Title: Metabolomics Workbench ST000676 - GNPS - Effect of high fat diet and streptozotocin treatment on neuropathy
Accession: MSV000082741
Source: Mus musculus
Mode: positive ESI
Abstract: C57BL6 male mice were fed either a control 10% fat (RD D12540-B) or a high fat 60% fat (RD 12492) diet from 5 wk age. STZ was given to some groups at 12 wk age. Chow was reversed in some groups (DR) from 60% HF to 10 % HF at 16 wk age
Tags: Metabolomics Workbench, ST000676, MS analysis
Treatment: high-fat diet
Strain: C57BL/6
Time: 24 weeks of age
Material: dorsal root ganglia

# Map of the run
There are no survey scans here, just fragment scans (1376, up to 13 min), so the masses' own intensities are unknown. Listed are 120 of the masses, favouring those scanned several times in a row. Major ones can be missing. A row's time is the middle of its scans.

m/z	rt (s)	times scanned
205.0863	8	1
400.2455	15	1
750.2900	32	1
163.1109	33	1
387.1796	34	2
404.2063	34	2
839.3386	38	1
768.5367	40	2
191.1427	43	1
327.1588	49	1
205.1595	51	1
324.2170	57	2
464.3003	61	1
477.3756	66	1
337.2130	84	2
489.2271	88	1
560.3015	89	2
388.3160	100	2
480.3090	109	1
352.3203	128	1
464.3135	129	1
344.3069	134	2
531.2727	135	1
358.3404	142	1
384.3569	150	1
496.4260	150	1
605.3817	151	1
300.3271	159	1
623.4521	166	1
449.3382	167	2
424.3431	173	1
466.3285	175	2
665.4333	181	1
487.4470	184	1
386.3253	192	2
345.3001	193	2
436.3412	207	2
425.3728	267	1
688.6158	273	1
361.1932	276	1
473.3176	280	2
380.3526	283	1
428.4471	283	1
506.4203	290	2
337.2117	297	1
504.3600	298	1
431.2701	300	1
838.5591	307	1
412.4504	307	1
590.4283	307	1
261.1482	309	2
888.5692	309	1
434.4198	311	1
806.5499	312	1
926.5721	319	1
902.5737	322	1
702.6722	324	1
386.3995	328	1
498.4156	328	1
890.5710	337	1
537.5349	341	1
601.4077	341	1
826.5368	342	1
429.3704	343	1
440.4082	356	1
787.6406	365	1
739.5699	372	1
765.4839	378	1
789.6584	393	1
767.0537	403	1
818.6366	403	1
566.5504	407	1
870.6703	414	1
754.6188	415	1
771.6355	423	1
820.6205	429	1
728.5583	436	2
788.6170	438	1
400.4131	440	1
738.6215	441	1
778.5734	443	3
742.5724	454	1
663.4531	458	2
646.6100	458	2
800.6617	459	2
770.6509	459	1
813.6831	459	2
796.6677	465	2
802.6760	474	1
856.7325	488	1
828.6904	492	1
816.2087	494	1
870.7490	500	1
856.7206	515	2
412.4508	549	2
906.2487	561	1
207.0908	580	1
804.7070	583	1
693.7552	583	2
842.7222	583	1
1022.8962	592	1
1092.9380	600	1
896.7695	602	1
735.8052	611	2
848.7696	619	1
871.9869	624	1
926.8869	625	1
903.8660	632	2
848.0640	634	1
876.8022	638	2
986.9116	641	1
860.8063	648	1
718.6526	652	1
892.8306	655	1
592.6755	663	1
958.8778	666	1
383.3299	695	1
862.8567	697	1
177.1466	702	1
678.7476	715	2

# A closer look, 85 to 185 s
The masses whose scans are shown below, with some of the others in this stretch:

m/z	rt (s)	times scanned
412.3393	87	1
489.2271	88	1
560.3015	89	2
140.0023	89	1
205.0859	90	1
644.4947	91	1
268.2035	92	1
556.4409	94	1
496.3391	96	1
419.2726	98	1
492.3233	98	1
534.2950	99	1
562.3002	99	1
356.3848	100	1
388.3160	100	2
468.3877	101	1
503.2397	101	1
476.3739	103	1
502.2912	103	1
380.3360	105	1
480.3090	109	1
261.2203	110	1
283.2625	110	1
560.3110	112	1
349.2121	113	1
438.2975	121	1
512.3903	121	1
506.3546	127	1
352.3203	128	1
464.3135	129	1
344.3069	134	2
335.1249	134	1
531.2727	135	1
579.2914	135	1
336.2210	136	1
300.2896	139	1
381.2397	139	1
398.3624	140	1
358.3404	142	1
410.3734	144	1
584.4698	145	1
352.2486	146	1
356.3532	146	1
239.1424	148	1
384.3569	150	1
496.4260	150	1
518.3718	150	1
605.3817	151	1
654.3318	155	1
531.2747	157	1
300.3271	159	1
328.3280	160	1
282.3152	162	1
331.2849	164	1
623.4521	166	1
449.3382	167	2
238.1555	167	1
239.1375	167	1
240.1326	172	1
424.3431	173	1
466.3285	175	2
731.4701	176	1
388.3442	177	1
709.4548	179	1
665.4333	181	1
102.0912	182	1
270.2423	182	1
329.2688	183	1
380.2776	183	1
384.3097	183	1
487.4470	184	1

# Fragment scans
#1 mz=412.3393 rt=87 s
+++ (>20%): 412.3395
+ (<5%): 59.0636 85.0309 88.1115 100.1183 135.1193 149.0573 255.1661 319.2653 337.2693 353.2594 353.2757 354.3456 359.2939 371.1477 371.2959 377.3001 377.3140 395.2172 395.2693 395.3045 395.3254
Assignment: Low-mass fragments fit 88.1115 C5H14N+. No formula scored well. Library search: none.

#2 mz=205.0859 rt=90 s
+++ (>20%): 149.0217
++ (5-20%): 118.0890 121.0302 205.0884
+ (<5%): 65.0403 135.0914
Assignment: Composition C12H13O3+; not identified further. A better scan would help confirm this. Much of the strong signal is not assigned to this ion.

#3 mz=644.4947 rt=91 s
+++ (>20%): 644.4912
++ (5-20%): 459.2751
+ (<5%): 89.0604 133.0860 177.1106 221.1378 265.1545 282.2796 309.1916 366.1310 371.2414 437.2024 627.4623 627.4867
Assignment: Tentative composition C32H70NO11+. A better scan would help confirm this.

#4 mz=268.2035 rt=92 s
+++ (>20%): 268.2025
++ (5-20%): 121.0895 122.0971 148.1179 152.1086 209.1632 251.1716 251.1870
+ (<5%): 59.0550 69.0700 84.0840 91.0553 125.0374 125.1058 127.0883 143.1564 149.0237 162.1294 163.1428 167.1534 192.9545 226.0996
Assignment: Low-mass fragments fit 122.0971 C8H12N+, 69.0700 C5H9+. No formula scored well. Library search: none.

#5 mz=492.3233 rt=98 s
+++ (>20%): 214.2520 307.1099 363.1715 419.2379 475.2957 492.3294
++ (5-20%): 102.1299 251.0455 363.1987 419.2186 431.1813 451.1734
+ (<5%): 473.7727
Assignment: Precursor loses NH3 to 475.2957. Ranked ion formulas (unconfirmed): C27H46N3O3S+ 0.47. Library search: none.

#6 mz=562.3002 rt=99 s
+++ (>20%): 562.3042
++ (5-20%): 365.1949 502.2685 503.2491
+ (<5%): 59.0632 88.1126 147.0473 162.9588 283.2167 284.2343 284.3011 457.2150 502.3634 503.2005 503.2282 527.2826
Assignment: Precursor loses C3H9N to 503.2282. Low-mass fragments fit 88.1126 C5H14N+. No formula scored well. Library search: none.

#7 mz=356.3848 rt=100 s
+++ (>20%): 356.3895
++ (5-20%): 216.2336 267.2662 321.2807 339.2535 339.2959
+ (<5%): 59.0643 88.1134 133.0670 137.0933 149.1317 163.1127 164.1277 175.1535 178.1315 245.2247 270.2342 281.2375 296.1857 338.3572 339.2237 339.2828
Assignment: Low-mass fragments fit 149.1317 C11H17+. No formula scored well. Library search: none.

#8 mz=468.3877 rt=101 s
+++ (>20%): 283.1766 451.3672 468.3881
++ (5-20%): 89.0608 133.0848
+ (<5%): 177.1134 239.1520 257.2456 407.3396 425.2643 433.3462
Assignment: Tentative composition C24H54NO7+. This spectrum alone may not be enough to confirm it.

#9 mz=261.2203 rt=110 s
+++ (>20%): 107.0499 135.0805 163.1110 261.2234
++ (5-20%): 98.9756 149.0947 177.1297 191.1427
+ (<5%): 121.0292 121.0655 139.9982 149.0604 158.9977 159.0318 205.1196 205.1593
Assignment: Ranked ion formulas (unconfirmed): C18H29O+ 0.78. Assuming C18H29O+: assigned ions: 205.1593 C14H21O+, 191.1427 C13H19O+, 163.1110 C11H15O+, 135.0805 C9H11O+, 121.0655 C8H9O+, 107.0499 C7H7O+. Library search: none.

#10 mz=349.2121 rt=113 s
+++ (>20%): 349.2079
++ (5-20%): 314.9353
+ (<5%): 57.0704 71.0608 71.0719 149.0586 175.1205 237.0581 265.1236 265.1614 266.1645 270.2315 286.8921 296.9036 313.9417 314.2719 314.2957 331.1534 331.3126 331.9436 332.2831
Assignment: Low-mass fragments fit 71.0608 C3H7N2+, 57.0704 C4H9+. No formula scored well. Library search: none.

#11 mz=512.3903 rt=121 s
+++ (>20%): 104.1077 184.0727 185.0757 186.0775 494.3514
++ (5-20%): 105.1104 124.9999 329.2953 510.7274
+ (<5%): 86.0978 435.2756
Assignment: Tentative composition C25H56N2O6P+. What was isolated is the M+1 isotope of that ion.

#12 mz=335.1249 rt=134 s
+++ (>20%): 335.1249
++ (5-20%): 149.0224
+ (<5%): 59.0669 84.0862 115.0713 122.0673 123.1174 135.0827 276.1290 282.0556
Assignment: Tentative composition C19H20NaO4+. A better scan would help confirm this.
Annotated peaks:
- 123.1174: C9H15+
- 149.0224: C8H5O3+
- 335.1249: precursor

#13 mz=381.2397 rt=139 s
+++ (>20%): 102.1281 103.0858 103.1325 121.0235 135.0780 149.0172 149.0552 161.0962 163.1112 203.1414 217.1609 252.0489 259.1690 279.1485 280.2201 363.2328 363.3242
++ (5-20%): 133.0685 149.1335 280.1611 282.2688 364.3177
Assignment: Low-mass fragments fit 103.0858 C4H11N2O+, 102.1281 C6H16N+. No formula scored well. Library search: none.

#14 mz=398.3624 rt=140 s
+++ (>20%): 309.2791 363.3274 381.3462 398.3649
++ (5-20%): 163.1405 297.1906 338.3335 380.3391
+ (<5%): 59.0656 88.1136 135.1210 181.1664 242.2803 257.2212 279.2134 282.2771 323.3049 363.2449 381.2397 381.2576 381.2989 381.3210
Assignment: Tentative composition C24H48NO3+.

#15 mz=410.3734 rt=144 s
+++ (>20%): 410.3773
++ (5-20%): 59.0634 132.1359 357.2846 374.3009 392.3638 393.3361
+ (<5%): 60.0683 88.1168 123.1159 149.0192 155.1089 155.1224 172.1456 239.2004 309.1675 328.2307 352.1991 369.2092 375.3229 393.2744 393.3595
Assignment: Precursor loses H2O to 392.3638. Low-mass fragments fit 123.1159 C9H15+. No formula scored well. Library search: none.

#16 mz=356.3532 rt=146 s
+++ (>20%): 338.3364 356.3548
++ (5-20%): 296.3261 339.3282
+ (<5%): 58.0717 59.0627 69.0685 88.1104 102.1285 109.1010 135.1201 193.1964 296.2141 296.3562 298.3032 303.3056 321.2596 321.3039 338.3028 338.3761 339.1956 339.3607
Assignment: Low-mass fragments fit 109.1010 C8H13+. No formula scored well. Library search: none.

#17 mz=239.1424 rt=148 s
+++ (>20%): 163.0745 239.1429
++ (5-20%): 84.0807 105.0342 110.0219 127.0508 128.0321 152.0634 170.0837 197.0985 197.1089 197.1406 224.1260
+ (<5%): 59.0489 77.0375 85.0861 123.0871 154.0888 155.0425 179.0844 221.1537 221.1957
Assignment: Low-mass fragments fit 59.0489 C3H7O+. No formula scored well. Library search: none.

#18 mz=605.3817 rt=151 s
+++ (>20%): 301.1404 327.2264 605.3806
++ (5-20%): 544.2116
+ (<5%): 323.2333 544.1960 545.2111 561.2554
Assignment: Tentative composition C31H58O9P+. Another ion of the same compound would help confirm this.

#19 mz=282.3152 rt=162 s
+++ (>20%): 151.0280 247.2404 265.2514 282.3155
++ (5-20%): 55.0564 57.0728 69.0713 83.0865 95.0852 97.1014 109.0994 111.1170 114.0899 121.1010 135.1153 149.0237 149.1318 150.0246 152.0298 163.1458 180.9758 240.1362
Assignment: Tentative composition C19H40N+. Another ion of the same compound would help confirm this.

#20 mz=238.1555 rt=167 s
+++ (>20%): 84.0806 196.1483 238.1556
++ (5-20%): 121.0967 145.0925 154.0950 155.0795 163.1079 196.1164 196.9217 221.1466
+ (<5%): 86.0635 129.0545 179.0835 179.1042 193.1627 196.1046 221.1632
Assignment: Low-mass fragments fit 84.0806 C5H10N+. Often a marker: 84.0806 (lysine or pipecolate immonium); isomers are possible. No formula scored well. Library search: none.

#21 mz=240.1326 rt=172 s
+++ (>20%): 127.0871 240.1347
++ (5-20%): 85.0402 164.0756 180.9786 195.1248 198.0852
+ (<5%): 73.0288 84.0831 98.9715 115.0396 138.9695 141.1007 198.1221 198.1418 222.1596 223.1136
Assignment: Precursor loses C3H6 to 198.0852. Low-mass fragments fit 127.0871 C6H11N2O+, 85.0402 C3H5N2O+, 73.0288 C3H5O2+. No formula scored well. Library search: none.

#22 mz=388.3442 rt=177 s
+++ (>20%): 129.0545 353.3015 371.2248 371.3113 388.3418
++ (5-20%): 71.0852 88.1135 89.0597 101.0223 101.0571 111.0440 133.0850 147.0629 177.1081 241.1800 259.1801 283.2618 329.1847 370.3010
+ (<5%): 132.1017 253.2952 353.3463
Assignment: C22H46NO4+; most likely C22H42O4 as [M+NH4]+. No structure assigned.

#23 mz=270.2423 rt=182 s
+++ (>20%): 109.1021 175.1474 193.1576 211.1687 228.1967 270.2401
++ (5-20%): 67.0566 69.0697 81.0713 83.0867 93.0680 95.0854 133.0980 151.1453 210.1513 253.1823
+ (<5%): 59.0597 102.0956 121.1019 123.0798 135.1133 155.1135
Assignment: Precursor loses C3H9N to 211.1687. Ranked ion formulas (unconfirmed): C16H32NO2+ 0.72. Top candidate: [M+H]+ of C16H31NO2. Assuming C16H32NO2+: fragment formulas: 228.1967 C13H26NO2+, 211.1687 C13H23O2+, 193.1576 C13H21O+, 175.1474 C13H19+, 123.0798 C8H11O+, 121.1019 C9H13+, 95.0854 C7H11+, 69.0697 C5H9+. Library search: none.

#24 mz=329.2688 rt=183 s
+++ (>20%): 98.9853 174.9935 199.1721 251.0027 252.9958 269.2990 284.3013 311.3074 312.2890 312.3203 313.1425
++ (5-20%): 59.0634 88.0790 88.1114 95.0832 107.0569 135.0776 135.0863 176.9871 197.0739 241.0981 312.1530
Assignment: Low-mass fragments fit 88.1114 C5H14N+. No formula scored well. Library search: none.

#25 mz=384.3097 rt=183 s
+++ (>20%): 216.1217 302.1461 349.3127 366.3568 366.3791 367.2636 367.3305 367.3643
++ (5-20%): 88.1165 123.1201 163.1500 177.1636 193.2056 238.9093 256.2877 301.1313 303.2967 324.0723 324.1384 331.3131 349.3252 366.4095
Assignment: Tentative composition C22H42NO4+. A better scan would help confirm this.

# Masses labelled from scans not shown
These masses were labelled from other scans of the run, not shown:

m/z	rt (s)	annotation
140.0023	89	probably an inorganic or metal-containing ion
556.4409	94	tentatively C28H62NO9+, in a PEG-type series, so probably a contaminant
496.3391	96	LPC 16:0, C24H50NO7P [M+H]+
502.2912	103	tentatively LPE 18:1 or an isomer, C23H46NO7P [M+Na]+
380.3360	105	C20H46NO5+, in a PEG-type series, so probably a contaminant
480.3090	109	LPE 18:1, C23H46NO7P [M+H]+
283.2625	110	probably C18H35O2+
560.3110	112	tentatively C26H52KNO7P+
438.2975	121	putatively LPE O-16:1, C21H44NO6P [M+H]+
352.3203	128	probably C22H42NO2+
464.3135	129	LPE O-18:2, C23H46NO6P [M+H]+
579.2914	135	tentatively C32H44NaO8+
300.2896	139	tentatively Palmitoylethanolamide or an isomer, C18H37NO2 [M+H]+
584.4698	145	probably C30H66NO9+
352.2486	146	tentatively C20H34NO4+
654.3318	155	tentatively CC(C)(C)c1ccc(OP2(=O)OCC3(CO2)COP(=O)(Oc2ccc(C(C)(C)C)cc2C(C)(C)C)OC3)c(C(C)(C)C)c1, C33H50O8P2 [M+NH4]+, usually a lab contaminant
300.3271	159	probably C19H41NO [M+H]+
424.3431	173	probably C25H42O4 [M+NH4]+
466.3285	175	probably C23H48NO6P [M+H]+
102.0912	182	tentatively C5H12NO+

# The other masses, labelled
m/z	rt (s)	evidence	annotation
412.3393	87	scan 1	unknown
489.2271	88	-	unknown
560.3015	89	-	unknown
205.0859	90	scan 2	probably C12H13O3+ (the spectrum may be mixed)
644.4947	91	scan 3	tentatively C32H70NO11+
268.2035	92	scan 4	unknown
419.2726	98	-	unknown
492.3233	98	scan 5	unknown
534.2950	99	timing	probably [M+K]+ of the molecule that gives 496.3391 (LPC 16:0)
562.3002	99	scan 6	unknown
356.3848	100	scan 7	unknown
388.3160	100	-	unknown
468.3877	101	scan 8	tentatively C24H54NO7+, in a PEG-type series, so probably a contaminant
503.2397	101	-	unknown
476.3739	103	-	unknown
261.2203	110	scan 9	unknown
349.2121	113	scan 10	unknown
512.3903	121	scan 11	perhaps an isotope peak of C25H56N2O6P+
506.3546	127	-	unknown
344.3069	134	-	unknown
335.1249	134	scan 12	tentatively C19H20NaO4+
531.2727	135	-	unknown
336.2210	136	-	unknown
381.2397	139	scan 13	unknown
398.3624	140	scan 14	tentatively C24H48NO3+
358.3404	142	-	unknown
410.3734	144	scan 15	unknown
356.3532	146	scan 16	unknown
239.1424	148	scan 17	unknown
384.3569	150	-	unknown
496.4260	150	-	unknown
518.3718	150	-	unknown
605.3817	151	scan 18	tentatively C31H58O9P+
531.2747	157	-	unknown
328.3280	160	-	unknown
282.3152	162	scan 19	tentatively C19H40N+
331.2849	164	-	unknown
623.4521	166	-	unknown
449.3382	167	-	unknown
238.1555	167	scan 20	unknown
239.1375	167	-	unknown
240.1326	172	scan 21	unknown
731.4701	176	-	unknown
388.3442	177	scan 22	probably C22H42O4 [M+NH4]+
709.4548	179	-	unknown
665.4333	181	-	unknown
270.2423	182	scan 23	unknown
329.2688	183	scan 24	unknown
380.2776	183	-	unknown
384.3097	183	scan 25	tentatively C22H42NO4+
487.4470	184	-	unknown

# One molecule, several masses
- At 96 s, 2 masses probably come from one molecule, LPC 16:0 (C24H50NO7P): 496.3391 [M+H]+ and 534.2950 [M+K]+.